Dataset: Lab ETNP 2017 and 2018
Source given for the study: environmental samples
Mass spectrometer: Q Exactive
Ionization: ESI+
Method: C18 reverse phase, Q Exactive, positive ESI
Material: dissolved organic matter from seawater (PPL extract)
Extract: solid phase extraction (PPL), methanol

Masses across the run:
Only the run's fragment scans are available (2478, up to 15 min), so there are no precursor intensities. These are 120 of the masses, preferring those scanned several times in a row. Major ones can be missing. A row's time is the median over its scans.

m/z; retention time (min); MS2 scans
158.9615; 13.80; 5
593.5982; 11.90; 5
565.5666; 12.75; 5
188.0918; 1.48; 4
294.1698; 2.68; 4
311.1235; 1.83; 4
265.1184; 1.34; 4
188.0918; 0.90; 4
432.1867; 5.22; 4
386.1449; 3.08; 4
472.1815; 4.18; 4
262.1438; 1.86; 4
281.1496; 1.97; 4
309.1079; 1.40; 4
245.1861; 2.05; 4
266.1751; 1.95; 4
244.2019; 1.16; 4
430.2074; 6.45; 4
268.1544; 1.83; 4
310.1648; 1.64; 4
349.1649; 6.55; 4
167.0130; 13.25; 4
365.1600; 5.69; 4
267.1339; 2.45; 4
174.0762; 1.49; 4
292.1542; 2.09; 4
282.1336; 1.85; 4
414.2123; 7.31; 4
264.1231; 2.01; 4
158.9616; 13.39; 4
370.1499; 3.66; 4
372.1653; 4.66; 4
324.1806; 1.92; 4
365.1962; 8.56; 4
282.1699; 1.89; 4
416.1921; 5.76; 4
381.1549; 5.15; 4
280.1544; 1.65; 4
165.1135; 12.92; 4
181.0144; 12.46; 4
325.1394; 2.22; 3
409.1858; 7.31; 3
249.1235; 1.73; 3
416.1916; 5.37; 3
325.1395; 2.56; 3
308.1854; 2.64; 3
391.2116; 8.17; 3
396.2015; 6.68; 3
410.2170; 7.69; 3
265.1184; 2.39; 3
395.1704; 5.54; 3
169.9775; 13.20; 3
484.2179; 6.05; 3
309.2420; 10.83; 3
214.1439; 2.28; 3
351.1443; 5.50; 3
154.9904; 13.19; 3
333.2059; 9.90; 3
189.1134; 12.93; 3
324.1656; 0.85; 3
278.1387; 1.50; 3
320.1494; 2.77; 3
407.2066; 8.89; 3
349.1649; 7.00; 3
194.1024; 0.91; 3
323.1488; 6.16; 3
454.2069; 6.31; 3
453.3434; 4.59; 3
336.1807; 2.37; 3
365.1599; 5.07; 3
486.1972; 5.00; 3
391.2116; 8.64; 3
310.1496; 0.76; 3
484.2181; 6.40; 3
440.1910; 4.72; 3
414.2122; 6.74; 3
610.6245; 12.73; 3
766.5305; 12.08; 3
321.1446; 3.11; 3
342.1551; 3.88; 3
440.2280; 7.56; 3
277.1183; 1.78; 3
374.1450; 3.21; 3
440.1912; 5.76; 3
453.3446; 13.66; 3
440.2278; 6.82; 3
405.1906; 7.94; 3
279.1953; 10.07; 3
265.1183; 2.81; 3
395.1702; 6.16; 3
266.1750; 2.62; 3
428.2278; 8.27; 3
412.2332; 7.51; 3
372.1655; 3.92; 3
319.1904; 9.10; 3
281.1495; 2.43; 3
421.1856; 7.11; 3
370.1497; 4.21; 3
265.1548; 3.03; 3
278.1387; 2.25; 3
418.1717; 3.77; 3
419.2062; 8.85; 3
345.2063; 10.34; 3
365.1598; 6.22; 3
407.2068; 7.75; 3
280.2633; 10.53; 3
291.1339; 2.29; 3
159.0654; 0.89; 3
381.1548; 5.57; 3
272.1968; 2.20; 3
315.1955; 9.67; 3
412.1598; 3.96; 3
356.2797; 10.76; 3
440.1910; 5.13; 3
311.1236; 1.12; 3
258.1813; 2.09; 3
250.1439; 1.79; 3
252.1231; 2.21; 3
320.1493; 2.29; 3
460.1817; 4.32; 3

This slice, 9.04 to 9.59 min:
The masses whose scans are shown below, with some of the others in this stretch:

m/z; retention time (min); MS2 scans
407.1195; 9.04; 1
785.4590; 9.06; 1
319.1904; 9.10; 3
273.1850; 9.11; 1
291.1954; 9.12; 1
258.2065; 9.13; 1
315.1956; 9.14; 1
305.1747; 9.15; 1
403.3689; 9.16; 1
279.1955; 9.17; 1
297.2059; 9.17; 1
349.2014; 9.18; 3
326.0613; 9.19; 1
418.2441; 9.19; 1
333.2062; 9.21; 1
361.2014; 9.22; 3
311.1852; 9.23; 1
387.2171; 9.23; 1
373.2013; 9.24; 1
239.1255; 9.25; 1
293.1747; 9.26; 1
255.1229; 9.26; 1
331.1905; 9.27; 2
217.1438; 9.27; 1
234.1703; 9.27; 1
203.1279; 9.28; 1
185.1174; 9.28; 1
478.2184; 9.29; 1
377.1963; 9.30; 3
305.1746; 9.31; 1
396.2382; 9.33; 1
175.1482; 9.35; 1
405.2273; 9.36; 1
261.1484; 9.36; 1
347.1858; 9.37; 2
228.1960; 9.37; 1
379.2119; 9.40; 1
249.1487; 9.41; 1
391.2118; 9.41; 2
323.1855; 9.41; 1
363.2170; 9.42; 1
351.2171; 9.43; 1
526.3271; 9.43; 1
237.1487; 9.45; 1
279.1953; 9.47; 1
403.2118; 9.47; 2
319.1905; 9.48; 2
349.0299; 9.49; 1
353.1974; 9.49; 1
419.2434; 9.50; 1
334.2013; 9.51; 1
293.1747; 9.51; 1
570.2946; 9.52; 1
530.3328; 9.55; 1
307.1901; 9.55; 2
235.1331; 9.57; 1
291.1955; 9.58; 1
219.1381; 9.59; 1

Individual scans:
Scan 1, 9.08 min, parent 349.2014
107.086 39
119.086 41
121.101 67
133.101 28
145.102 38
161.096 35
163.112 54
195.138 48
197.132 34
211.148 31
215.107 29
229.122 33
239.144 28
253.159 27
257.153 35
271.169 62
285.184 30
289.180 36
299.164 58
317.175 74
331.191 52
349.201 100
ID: The ion is C20H29O5+. (p = 1.00).
Fragment ions: 349.201 = C20H29O5+ precursor; 331.191 = C20H27O4+ (loss of H2O); 317.175 = C19H25O4+ (loss of CH4O); 299.164 = C19H23O3+; 289.180 = C18H25O3+ (loss of C2H4O2); 285.184 = C19H25O2+ (loss of CH2O2 + H2O); 271.169 = C18H23O2+ (loss of C2H6O3); 257.153 = C17H21O2+ (loss of C3H8O3); 253.159 = C18H21O+; 239.144 = C17H19O+; 229.122 = C15H17O2+ (loss of C5H12O3); 215.107 = C14H15O2+ (loss of C6H14O3); 211.148 = C16H19+ (loss of C4H10O5); 197.132 = C15H17+ (loss of C5H12O5); 195.138 = C12H19O2+ (loss of C8H10O3); 163.112 = C11H15O+ (loss of C9H14O4); 161.096 = C11H13O+ (loss of C9H16O4); 145.102 = C11H13+; 133.101 = C10H13+; 121.101 = C9H13+; 119.086 = C9H11+; 107.086 = C8H11+

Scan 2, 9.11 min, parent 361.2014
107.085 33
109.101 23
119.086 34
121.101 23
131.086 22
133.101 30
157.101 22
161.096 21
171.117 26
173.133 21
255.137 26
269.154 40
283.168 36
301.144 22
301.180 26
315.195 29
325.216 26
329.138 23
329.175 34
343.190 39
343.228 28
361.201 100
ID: The ion is C21H29O5+. (p = 1.00).
Fragment ions: 361.201 = C21H29O5+ precursor; 343.190 = C21H27O4+ (loss of H2O); 329.175 = C20H25O4+ (loss of CH4O); 315.195 = C20H27O3+ (loss of CH2O2); 301.180 = C19H25O3+ (loss of C2H4O2); 301.144 = C18H21O4+ (loss of C3H8O); 283.168 = C19H23O2+ (loss of C2H6O3); 269.154 = C18H21O2+ (loss of C3H8O3); 255.137 = C17H19O2+ (loss of C4H10O3); 173.133 = C13H17+ (loss of C8H12O5); 171.117 = C13H15+ (loss of C8H14O5); 161.096 = C11H13O+; 157.101 = C12H13+; 133.101 = C10H13+; 131.086 = C10H11+; 121.101 = C9H13+; 119.086 = C9H11+; 109.101 = C8H13+; 107.085 = C8H11+

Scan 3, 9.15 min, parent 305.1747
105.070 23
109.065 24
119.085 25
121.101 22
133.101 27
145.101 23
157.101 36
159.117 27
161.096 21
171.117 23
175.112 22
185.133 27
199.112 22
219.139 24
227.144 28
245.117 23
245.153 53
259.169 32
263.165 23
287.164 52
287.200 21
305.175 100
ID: The ion is C18H25O4+. (p = 1.00).
Fragment ions: 305.175 = C18H25O4+ precursor; 287.164 = C18H23O3+ (loss of H2O); 263.165 = C16H23O3+ (loss of C2H2O); 259.169 = C17H23O2+ (loss of CH2O2); 245.153 = C16H21O2+ (loss of C2H4O2); 245.117 = C15H17O3+ (loss of C3H8O); 227.144 = C16H19O+ (loss of C2H6O3); 219.139 = C14H19O2+ (loss of C4H6O2); 199.112 = C14H15O+ (loss of C4H10O3); 185.133 = C14H17+ (loss of C4H8O4); 175.112 = C12H15O+ (loss of C6H10O3); 171.117 = C13H15+ (loss of C5H10O4); 161.096 = C11H13O+ (loss of C7H12O3); 159.117 = C12H15+ (loss of C6H10O4); 157.101 = C12H13+ (loss of C6H12O4); 145.101 = C11H13+ (loss of C7H12O4); 133.101 = C10H13+ (loss of C8H12O4); 121.101 = C9H13+ (loss of C9H12O4); 119.085 = C9H11+ (loss of C9H14O4); 109.065 = C7H9O+ (loss of C11H16O3); 105.070 = C8H9+

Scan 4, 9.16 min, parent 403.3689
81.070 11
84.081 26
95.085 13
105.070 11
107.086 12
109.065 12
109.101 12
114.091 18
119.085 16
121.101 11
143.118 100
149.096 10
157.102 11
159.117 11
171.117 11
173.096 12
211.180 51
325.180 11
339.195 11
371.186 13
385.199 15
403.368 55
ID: Ion C26H47N2O+, likely [M+H]+ of C26H46N2O; structure open. (p = 0.72).
Fragment ions: 403.368 = C26H47N2O+ precursor; 211.180 = C12H23N2O+ (loss of C14H24); 173.096 = C12H13O+; 171.117 = C13H15+; 159.117 = C12H15+; 157.102 = C12H13+; 149.096 = C10H13O+; 143.118 = C7H15N2O+; 121.101 = C9H13+; 119.085 = C9H11+; 114.091 = C6H12NO+; 109.101 = C8H13+; 109.065 = C7H9O+; 107.086 = C8H11+; 105.070 = C8H9+; 95.085 = C7H11+; 84.081 = C5H10N+; 81.070 = C6H9+

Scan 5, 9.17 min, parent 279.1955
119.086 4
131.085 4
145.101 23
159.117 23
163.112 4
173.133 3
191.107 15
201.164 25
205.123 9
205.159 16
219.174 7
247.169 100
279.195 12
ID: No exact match. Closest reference: Methyl jasmonate, CCC=CCC1C(=O)CCC1CC(=O)OC ([M+H]+ 225.1485), shifted by +54.0470 (+C4H6). So [M+H]+ of C17H26O3. The scaffold is a hypothesis.
Fragment ions: 279.195 = C17H27O3+ precursor; 247.169 = C16H23O2+ (loss of CH4O); 219.174 = C15H23O+ (loss of C2H4O2); 205.159 = C14H21O+ (loss of C3H6O2); 205.123 = C13H17O2+ (loss of C4H10O); 201.164 = C15H21+ (loss of C2H6O3); 191.107 = C12H15O2+ (loss of C5H12O); 173.133 = C13H17+ (loss of C4H10O3); 163.112 = C11H15O+ (loss of C6H12O2); 159.117 = C12H15+ (loss of C5H12O3); 145.101 = C11H13+ (loss of C6H14O3); 131.085 = C10H11+ (loss of C7H16O3); 119.086 = C9H11+ (loss of C8H16O3)

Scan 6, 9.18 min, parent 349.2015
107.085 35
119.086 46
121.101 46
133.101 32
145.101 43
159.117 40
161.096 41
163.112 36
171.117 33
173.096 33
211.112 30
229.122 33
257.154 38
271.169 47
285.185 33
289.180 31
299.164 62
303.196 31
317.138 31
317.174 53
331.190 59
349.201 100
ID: The ion is C20H29O5+. (p = 1.00).
Fragment ions: 349.201 = C20H29O5+ precursor; 331.190 = C20H27O4+ (loss of H2O); 317.174 = C19H25O4+ (loss of CH4O); 303.196 = C19H27O3+ (loss of CH2O2); 299.164 = C19H23O3+; 289.180 = C18H25O3+ (loss of C2H4O2); 285.185 = C19H25O2+ (loss of CH2O2 + H2O); 271.169 = C18H23O2+ (loss of C2H6O3); 257.154 = C17H21O2+ (loss of C3H8O3); 229.122 = C15H17O2+ (loss of C5H12O3); 173.096 = C12H13O+ (loss of C8H16O4); 171.117 = C13H15+ (loss of C7H14O5); 163.112 = C11H15O+ (loss of C9H14O4); 161.096 = C11H13O+ (loss of C9H16O4); 159.117 = C12H15+ (loss of C8H14O5); 145.101 = C11H13+; 133.101 = C10H13+; 121.101 = C9H13+; 119.086 = C9H11+; 107.085 = C8H11+

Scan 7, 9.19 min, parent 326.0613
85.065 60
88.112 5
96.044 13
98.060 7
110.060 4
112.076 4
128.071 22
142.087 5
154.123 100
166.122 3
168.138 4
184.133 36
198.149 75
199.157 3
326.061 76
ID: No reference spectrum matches. No confident formula. Low-mass fragments fit 128.071 C6H10NO2+, 98.060 C5H8NO+, 96.044 C5H6NO+, 88.112 C5H14N+, 85.065 C5H9O+.

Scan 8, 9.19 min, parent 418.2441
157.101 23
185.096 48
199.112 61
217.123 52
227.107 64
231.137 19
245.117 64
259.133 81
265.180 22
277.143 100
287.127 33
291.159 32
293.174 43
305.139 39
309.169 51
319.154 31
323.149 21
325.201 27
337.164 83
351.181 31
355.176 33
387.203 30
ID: Ion C20H36NO8+, likely [M+NH4]+ of C20H32O8; structure open. (p = 0.97).
Fragment ions: 387.203 = C19H31O8+ (loss of CH5N); 355.176 = C18H27O7+; 351.181 = C19H27O6+; 337.164 = C18H25O6+; 325.201 = C18H29O5+ (loss of C2H7NO3); 323.149 = C17H23O6+; 319.154 = C18H23O5+; 309.169 = C17H25O5+; 305.139 = C17H21O5+; 293.174 = C17H25O4+; 291.159 = C17H23O4+; 287.127 = C17H19O4+; 265.180 = C16H25O3+ (loss of C4H11NO5); 227.107 = C15H15O2+; 217.123 = C14H17O2+; 199.112 = C14H15O+; 185.096 = C13H13O+; 157.101 = C12H13+

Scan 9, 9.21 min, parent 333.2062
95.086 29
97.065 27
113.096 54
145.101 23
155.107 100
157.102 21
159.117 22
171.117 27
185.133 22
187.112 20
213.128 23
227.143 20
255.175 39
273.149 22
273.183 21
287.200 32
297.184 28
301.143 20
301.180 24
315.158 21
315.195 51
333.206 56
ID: The ion is C20H29O4+. (p = 0.99).
Fragment ions: 333.206 = C20H29O4+ precursor; 315.195 = C20H27O3+ (loss of H2O); 301.180 = C19H25O3+ (loss of CH4O); 297.184 = C20H25O2+ (loss of 2 H2O); 287.200 = C19H27O2+ (loss of CH2O2); 273.149 = C17H21O3+ (loss of C3H8O); 255.175 = C18H23O+ (loss of C2H6O3); 227.143 = C16H19O+ (loss of C4H10O3); 213.128 = C15H17O+ (loss of C5H12O3); 187.112 = C13H15O+ (loss of C7H14O3); 185.133 = C14H17+ (loss of C6H12O4); 171.117 = C13H15+ (loss of C7H14O4); 159.117 = C12H15+ (loss of C8H14O4); 157.102 = C12H13+ (loss of C8H16O4); 155.107 = C9H15O2+ (loss of C11H14O2); 145.101 = C11H13+ (loss of C9H16O4); 113.096 = C7H13O+; 97.065 = C6H9O+; 95.086 = C7H11+

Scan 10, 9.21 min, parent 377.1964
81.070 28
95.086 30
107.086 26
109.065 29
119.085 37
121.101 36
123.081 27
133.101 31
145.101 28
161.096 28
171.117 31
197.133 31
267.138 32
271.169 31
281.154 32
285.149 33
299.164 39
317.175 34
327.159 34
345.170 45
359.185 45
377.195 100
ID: The ion is C21H29O6+. (p = 1.00).
Fragment ions: 377.195 = C21H29O6+ precursor; 359.185 = C21H27O5+ (loss of H2O); 345.170 = C20H25O5+ (loss of CH4O); 327.159 = C20H23O4+; 317.175 = C19H25O4+ (loss of C2H4O2); 299.164 = C19H23O3+ (loss of C2H6O3); 285.149 = C18H21O3+ (loss of C3H8O3); 281.154 = C19H21O2+; 271.169 = C18H23O2+ (loss of C3H6O4); 267.138 = C18H19O2+; 197.133 = C15H17+ (loss of C6H12O6); 171.117 = C13H15+; 161.096 = C11H13O+; 145.101 = C11H13+; 133.101 = C10H13+; 123.081 = C8H11O+; 121.101 = C9H13+; 119.085 = C9H11+; 109.065 = C7H9O+; 107.086 = C8H11+; 95.086 = C7H11+; 81.070 = C6H9+

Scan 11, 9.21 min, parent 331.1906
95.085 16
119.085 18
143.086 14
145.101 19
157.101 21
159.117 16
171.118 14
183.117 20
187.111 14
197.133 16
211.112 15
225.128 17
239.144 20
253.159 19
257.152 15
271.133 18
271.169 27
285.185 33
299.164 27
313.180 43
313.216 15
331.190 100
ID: The ion is C20H27O4+. (p = 1.00).
Fragment ions: 331.190 = C20H27O4+ precursor; 313.180 = C20H25O3+ (loss of H2O); 299.164 = C19H23O3+ (loss of CH4O); 285.185 = C19H25O2+ (loss of CH2O2); 271.169 = C18H23O2+ (loss of C2H4O2); 271.133 = C17H19O3+ (loss of C3H8O); 253.159 = C18H21O+ (loss of C2H6O3); 239.144 = C17H19O+ (loss of C3H8O3); 225.128 = C16H17O+ (loss of C4H10O3); 211.112 = C15H15O+ (loss of C5H12O3); 197.133 = C15H17+ (loss of C5H10O4); 187.111 = C13H15O+ (loss of C7H12O3); 183.117 = C14H15+ (loss of C6H12O4); 171.118 = C13H15+ (loss of C7H12O4); 159.117 = C12H15+ (loss of C8H12O4); 157.101 = C12H13+ (loss of C8H14O4); 145.101 = C11H13+ (loss of C9H14O4); 143.086 = C11H11+ (loss of C9H16O4); 119.085 = C9H11+; 95.085 = C7H11+

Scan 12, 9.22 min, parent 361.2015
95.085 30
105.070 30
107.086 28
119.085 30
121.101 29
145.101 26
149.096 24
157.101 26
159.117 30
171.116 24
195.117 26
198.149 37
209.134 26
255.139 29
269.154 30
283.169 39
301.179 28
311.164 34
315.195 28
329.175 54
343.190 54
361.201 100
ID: The ion is C21H29O5+. (p = 1.00).
Fragment ions: 361.201 = C21H29O5+ precursor; 343.190 = C21H27O4+ (loss of H2O); 329.175 = C20H25O4+ (loss of CH4O); 315.195 = C20H27O3+ (loss of CH2O2); 311.164 = C20H23O3+; 301.179 = C19H25O3+ (loss of C2H4O2); 283.169 = C19H23O2+ (loss of C2H6O3); 269.154 = C18H21O2+ (loss of C3H8O3); 255.139 = C17H19O2+ (loss of C4H10O3); 195.117 = C15H15+ (loss of C6H14O5); 171.116 = C13H15+ (loss of C8H14O5); 159.117 = C12H15+; 157.101 = C12H13+; 149.096 = C10H13O+; 145.101 = C11H13+; 121.101 = C9H13+; 119.085 = C9H11+; 107.086 = C8H11+; 105.070 = C8H9+; 95.085 = C7H11+

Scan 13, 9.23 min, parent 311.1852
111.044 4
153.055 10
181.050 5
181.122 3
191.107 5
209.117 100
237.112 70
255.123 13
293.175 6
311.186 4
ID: Ion C17H27O5+, likely [M+H]+ of C17H26O5; structure open. (p = 0.83).
Fragment ions: 311.186 = C17H27O5+ precursor; 293.175 = C17H25O4+ (loss of H2O); 255.123 = C13H19O5+ (loss of C4H8); 237.112 = C13H17O4+ (loss of C4H10O); 209.117 = C12H17O3+ (loss of C5H10O2); 191.107 = C12H15O2+ (loss of C5H12O3); 181.050 = C9H9O4+ (loss of C8H18O); 153.055 = C8H9O3+ (loss of C9H18O2); 111.044 = C6H7O2+

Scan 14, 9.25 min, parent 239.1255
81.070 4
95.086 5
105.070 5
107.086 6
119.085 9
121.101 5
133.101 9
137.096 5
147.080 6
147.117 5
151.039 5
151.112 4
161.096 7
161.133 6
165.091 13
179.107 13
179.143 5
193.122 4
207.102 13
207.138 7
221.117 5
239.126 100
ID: Ion C11H20NaO4+, likely [M+Na]+ of C11H20O4; structure open. (p = 0.93).
Fragment ions: 239.126 = C11H20NaO4+ precursor; 179.107 = C11H15O2+; 165.091 = C10H13O2+; 161.096 = C11H13O+; 151.112 = C10H15O+; 147.117 = C11H15+; 147.080 = C10H11O+; 137.096 = C9H13O+; 133.101 = C10H13+; 121.101 = C9H13+; 119.085 = C9H11+; 107.086 = C8H11+; 105.070 = C8H9+; 95.086 = C7H11+ (loss of C4H9NaO4); 81.070 = C6H9+ (loss of C5H11NaO4)

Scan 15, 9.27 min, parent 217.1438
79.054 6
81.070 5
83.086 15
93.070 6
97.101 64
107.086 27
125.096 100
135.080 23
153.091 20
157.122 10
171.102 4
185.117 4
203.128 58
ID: Comes out with scan 14, and the two masses fit one molecule, C11H20O4, as [M+Na]+ there and [M+H]+ here. [M+H]+ of C11H20O4, probably Dimethyl azelate, COC(=O)CCCCCCCC(=O)OC. (p = 0.71).
Fragment ions: 203.128 = C10H19O4+ (loss of CH2); 171.102 = C9H15O3+ (loss of C2H6O); 157.122 = C9H17O2+ (loss of C2H4O2); 153.091 = C9H13O2+; 135.080 = C9H11O+; 125.096 = C8H13O+ (loss of C3H8O3); 107.086 = C8H11+; 97.101 = C7H13+ (loss of C4H8O4); 93.070 = C7H9+; 83.086 = C6H11+ (loss of C5H10O4); 81.070 = C6H9+ (loss of C5H12O4); 79.054 = C6H7+
Chance of each structure for C11H20O4 [M+H]+: Dimethyl azelate, COC(=O)CCCCCCCC(=O)OC: 0.71; 10-Methoxy-10-oxodecanoic acid, COC(=O)CCCCCCCCC(=O)O: 0.04; not listed: 0.25

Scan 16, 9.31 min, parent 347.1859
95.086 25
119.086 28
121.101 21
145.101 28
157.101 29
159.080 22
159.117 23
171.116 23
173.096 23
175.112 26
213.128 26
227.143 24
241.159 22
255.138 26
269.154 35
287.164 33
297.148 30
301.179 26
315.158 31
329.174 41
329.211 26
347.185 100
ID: The ion is C20H27O5+. (p = 1.00).
Fragment ions: 347.185 = C20H27O5+ precursor; 329.174 = C20H25O4+ (loss of H2O); 315.158 = C19H23O4+ (loss of CH4O); 301.179 = C19H25O3+ (loss of CH2O2); 297.148 = C19H21O3+; 287.164 = C18H23O3+ (loss of C2H4O2); 269.154 = C18H21O2+ (loss of C2H6O3); 255.138 = C17H19O2+ (loss of C3H8O3); 241.159 = C17H21O+ (loss of C3H6O4); 227.143 = C16H19O+ (loss of C4H8O4); 213.128 = C15H17O+ (loss of C5H10O4); 175.112 = C12H15O+ (loss of C8H12O4); 173.096 = C12H13O+ (loss of C8H14O4); 171.116 = C13H15+ (loss of C7H12O5); 159.117 = C12H15+ (loss of C8H12O5); 159.080 = C11H11O+ (loss of C9H16O4); 157.101 = C12H13+ (loss of C8H14O5); 145.101 = C11H13+; 121.101 = C9H13+; 119.086 = C9H11+; 95.086 = C7H11+

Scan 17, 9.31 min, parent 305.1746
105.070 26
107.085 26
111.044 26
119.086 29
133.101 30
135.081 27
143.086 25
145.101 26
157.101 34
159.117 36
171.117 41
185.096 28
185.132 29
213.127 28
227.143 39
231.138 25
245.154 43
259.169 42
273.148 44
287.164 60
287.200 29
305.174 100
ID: The ion is C18H25O4+. (p = 0.99).
Fragment ions: 305.174 = C18H25O4+ precursor; 287.164 = C18H23O3+ (loss of H2O); 273.148 = C17H21O3+ (loss of CH4O); 259.169 = C17H23O2+ (loss of CH2O2); 245.154 = C16H21O2+ (loss of C2H4O2); 231.138 = C15H19O2+ (loss of C3H6O2); 227.143 = C16H19O+ (loss of C2H6O3); 213.127 = C15H17O+ (loss of C3H8O3); 185.132 = C14H17+ (loss of C4H8O4); 185.096 = C13H13O+ (loss of C5H12O3); 171.117 = C13H15+ (loss of C5H10O4); 159.117 = C12H15+ (loss of C6H10O4); 157.101 = C12H13+ (loss of C6H12O4); 145.101 = C11H13+ (loss of C7H12O4); 143.086 = C11H11+ (loss of C7H14O4); 135.081 = C9H11O+ (loss of C9H14O3); 133.101 = C10H13+ (loss of C8H12O4); 119.086 = C9H11+ (loss of C9H14O4); 111.044 = C6H7O2+ (loss of C12H18O2); 107.085 = C8H11+ (loss of C10H14O4); 105.070 = C8H9+

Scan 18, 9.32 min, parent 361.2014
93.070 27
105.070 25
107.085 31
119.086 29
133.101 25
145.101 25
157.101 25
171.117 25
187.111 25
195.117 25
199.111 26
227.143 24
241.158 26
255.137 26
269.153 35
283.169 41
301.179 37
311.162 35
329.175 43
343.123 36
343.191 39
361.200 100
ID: The ion is C21H29O5+. (p = 1.00).
Fragment ions: 361.200 = C21H29O5+ precursor; 343.191 = C21H27O4+ (loss of H2O); 329.175 = C20H25O4+ (loss of CH4O); 301.179 = C19H25O3+ (loss of C2H4O2); 283.169 = C19H23O2+ (loss of C2H6O3); 269.153 = C18H21O2+ (loss of C3H8O3); 241.158 = C17H21O+ (loss of C4H8O4); 227.143 = C16H19O+ (loss of C5H10O4); 199.111 = C14H15O+ (loss of C7H14O4); 195.117 = C15H15+ (loss of C6H14O5); 187.111 = C13H15O+ (loss of C8H14O4); 171.117 = C13H15+ (loss of C8H14O5); 157.101 = C12H13+; 145.101 = C11H13+; 133.101 = C10H13+; 119.086 = C9H11+; 107.085 = C8H11+; 105.070 = C8H9+; 93.070 = C7H9+

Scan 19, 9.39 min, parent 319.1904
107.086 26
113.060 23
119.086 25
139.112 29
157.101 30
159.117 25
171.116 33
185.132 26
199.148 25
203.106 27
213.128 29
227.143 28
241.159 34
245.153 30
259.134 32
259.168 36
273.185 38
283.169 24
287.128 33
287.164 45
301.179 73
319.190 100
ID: The ion is C19H27O4+. (p = 1.00).
Fragment ions: 319.190 = C19H27O4+ precursor; 301.179 = C19H25O3+ (loss of H2O); 287.164 = C18H23O3+ (loss of CH4O); 283.169 = C19H23O2+ (loss of 2 H2O); 273.185 = C18H25O2+ (loss of CH2O2); 259.168 = C17H23O2+ (loss of C2H4O2); 259.134 = C16H19O3+ (loss of C3H8O); 245.153 = C16H21O2+ (loss of C3H6O2); 241.159 = C17H21O+ (loss of C2H6O3); 227.143 = C16H19O+ (loss of C3H8O3); 213.128 = C15H17O+ (loss of C4H10O3); 203.106 = C13H15O2+ (loss of C6H12O2); 199.148 = C15H19+ (loss of C4H8O4); 185.132 = C14H17+ (loss of C5H10O4); 171.116 = C13H15+ (loss of C6H12O4); 159.117 = C12H15+ (loss of C7H12O4); 157.101 = C12H13+ (loss of C7H14O4); 139.112 = C9H15O+ (loss of C10H12O3); 119.086 = C9H11+; 113.060 = C6H9O2+; 107.086 = C8H11+

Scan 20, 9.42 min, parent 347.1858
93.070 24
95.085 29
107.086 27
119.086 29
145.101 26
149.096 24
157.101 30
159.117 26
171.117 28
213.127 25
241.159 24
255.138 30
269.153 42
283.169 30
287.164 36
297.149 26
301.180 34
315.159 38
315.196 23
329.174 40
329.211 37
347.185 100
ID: The ion is C20H27O5+. (p = 1.00).
Fragment ions: 347.185 = C20H27O5+ precursor; 329.174 = C20H25O4+ (loss of H2O); 315.159 = C19H23O4+ (loss of CH4O); 301.180 = C19H25O3+ (loss of CH2O2); 297.149 = C19H21O3+; 287.164 = C18H23O3+ (loss of C2H4O2); 283.169 = C19H23O2+ (loss of CH2O2 + H2O); 269.153 = C18H21O2+ (loss of C2H6O3); 255.138 = C17H19O2+ (loss of C3H8O3); 241.159 = C17H21O+ (loss of C3H6O4); 213.127 = C15H17O+ (loss of C5H10O4); 171.117 = C13H15+ (loss of C7H12O5); 159.117 = C12H15+ (loss of C8H12O5); 157.101 = C12H13+ (loss of C8H14O5); 149.096 = C10H13O+ (loss of C10H14O4); 145.101 = C11H13+; 119.086 = C9H11+; 107.086 = C8H11+; 95.085 = C7H11+; 93.070 = C7H9+

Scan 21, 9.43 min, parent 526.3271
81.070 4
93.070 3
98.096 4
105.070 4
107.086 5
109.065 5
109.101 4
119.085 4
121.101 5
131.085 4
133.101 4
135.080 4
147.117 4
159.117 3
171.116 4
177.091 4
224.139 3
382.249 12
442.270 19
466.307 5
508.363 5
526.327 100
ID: The ion is C30H44N3O5+. (p = 0.95).
Fragment ions: 526.327 = C30H44N3O5+ precursor; 466.307 = C28H40N3O3+ (loss of C2H4O2); 442.270 = C25H36N3O4+ (loss of C5H8O); 382.249 = C23H32N3O2+ (loss of C7H12O3); 224.139 = C11H18N3O2+; 177.091 = C11H13O2+; 171.116 = C13H15+; 159.117 = C12H15+; 147.117 = C11H15+; 135.080 = C9H11O+; 133.101 = C10H13+; 131.085 = C10H11+; 121.101 = C9H13+; 119.085 = C9H11+; 109.101 = C8H13+; 109.065 = C7H9O+; 107.086 = C8H11+; 105.070 = C8H9+; 98.096 = C6H12N+; 93.070 = C7H9+; 81.070 = C6H9+

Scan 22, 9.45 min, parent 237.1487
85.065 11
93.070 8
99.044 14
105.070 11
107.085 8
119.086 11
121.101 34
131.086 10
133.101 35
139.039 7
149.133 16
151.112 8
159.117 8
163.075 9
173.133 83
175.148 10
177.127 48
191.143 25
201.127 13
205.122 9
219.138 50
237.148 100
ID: Ion C14H21O3+, likely [M+H]+ of C14H20O3; structure open. (p = 0.92).
Fragment ions: 237.148 = C14H21O3+ precursor; 219.138 = C14H19O2+ (loss of H2O); 205.122 = C13H17O2+ (loss of CH4O); 201.127 = C14H17O+ (loss of 2 H2O); 191.143 = C13H19O+ (loss of CH2O2); 177.127 = C12H17O+ (loss of C2H4O2); 175.148 = C13H19+ (loss of CH2O3); 173.133 = C13H17+ (loss of CH2O2 + H2O); 163.075 = C10H11O2+ (loss of C4H10O); 159.117 = C12H15+ (loss of C2H6O3); 151.112 = C10H15O+ (loss of C4H6O2); 149.133 = C11H17+ (loss of C3H4O3); 139.039 = C7H7O3+ (loss of C7H14); 133.101 = C10H13+ (loss of C4H8O3); 131.086 = C10H11+ (loss of C4H10O3); 121.101 = C9H13+ (loss of C5H8O3); 119.086 = C9H11+ (loss of C5H10O3); 107.085 = C8H11+ (loss of C6H10O3); 105.070 = C8H9+ (loss of C6H12O3); 99.044 = C5H7O2+ (loss of C9H14O); 93.070 = C7H9+ (loss of C7H12O3); 85.065 = C5H9O+ (loss of C9H12O2)

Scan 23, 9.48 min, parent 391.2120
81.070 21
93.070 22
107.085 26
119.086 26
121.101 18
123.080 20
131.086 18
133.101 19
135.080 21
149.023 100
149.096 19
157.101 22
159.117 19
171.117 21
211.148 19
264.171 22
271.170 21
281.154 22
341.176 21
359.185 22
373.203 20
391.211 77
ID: The ion is C22H31O6+. (p = 0.99).
Fragment ions: 391.211 = C22H31O6+ precursor; 373.203 = C22H29O5+ (loss of H2O); 359.185 = C21H27O5+ (loss of CH4O); 341.176 = C21H25O4+; 281.154 = C19H21O2+; 271.170 = C18H23O2+ (loss of C4H8O4); 264.171 = C16H24O3+•; 211.148 = C16H19+ (loss of C6H12O6); 171.117 = C13H15+; 159.117 = C12H15+; 157.101 = C12H13+; 149.096 = C10H13O+; 149.023 = C8H5O3+; 135.080 = C9H11O+; 133.101 = C10H13+; 131.086 = C10H11+; 123.080 = C8H11O+; 121.101 = C9H13+; 119.086 = C9H11+; 107.085 = C8H11+; 93.070 = C7H9+; 81.070 = C6H9+

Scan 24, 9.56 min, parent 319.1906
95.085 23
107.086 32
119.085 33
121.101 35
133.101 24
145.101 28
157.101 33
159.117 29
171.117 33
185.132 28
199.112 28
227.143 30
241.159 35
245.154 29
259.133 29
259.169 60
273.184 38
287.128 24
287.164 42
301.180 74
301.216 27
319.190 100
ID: The ion is C19H27O4+. (p = 1.00).
Fragment ions: 319.190 = C19H27O4+ precursor; 301.180 = C19H25O3+ (loss of H2O); 287.164 = C18H23O3+ (loss of CH4O); 273.184 = C18H25O2+ (loss of CH2O2); 259.169 = C17H23O2+ (loss of C2H4O2); 259.133 = C16H19O3+ (loss of C3H8O); 245.154 = C16H21O2+ (loss of C3H6O2); 241.159 = C17H21O+ (loss of C2H6O3); 227.143 = C16H19O+ (loss of C3H8O3); 199.112 = C14H15O+ (loss of C5H12O3); 185.132 = C14H17+ (loss of C5H10O4); 171.117 = C13H15+ (loss of C6H12O4); 159.117 = C12H15+ (loss of C7H12O4); 157.101 = C12H13+ (loss of C7H14O4); 145.101 = C11H13+ (loss of C8H14O4); 133.101 = C10H13+ (loss of C9H14O4); 121.101 = C9H13+ (loss of C10H14O4); 119.085 = C9H11+; 107.086 = C8H11+; 95.085 = C7H11+

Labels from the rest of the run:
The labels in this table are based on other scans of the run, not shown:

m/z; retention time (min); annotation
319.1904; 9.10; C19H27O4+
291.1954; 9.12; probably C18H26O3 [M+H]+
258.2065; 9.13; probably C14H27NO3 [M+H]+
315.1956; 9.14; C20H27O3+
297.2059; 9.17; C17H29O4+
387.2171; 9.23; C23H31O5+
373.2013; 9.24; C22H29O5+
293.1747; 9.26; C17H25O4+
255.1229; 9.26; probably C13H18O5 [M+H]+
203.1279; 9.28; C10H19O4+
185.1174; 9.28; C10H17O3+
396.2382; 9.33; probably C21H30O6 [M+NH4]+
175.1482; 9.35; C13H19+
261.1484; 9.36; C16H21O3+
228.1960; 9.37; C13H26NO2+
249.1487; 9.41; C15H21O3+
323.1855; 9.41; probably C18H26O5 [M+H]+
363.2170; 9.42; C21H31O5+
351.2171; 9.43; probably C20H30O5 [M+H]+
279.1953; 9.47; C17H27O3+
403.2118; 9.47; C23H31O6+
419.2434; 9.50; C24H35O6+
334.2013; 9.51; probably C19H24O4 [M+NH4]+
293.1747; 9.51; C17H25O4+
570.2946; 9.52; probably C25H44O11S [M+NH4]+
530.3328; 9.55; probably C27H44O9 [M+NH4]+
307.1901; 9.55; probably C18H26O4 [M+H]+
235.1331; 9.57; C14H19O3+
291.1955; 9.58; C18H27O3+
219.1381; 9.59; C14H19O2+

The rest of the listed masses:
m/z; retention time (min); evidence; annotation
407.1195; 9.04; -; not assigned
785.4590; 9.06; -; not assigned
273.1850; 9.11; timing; probably [M+H-H2O]+ of the molecule that gives 291.1954 (C18H26O3)
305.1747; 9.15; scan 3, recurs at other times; C18H25O4+ (perhaps background, or a peak's tail)
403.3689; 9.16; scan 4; probably C26H46N2O [M+H]+
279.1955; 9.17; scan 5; probably C17H26O3 [M+H]+
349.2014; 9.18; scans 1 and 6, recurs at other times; C20H29O5+ (perhaps background, or a peak's tail)
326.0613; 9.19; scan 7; not assigned
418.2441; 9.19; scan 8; probably C20H32O8 [M+NH4]+
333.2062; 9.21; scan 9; C20H29O4+
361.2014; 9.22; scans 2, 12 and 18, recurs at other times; C21H29O5+ (perhaps background, or a peak's tail)
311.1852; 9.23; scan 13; probably C17H26O5 [M+H]+
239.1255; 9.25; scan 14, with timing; probably [M+Na]+ of the molecule that gives 217.1438 (likely Dimethyl azelate)
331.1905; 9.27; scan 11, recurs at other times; C20H27O4+ (perhaps background, or a peak's tail)
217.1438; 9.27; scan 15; likely Dimethyl azelate, C11H20O4 [M+H]+
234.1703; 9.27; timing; probably [M+NH4]+ of the molecule that gives 217.1438 (likely Dimethyl azelate)
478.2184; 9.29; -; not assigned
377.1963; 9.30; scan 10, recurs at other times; C21H29O6+ (perhaps background, or a peak's tail)
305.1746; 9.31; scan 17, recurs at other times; C18H25O4+ (perhaps background, or a peak's tail)
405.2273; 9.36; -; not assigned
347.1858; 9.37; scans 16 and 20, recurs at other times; C20H27O5+ (perhaps background, or a peak's tail)
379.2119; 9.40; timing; probably [M+H]+ of the molecule that gives 396.2382 (C21H30O6)
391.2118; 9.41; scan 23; C22H31O6+
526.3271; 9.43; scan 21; C30H44N3O5+
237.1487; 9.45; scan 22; probably C14H20O3 [M+H]+
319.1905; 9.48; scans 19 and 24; C19H27O4+
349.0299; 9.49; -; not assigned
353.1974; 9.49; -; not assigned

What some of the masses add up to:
- At 9.12 min, 2 masses probably come from one molecule, C18H26O3: 291.1954 [M+H]+ and 273.1850 [M+H-H2O]+.
- At 9.27 min, 3 masses probably come from one molecule, likely Dimethyl azelate (C11H20O4): 217.1438 [M+H]+, 239.1255 [M+Na]+ and 234.1703 [M+NH4]+.
- At 9.33 min, 2 masses probably come from one molecule, C21H30O6: 396.2382 [M+NH4]+ and 379.2119 [M+H]+.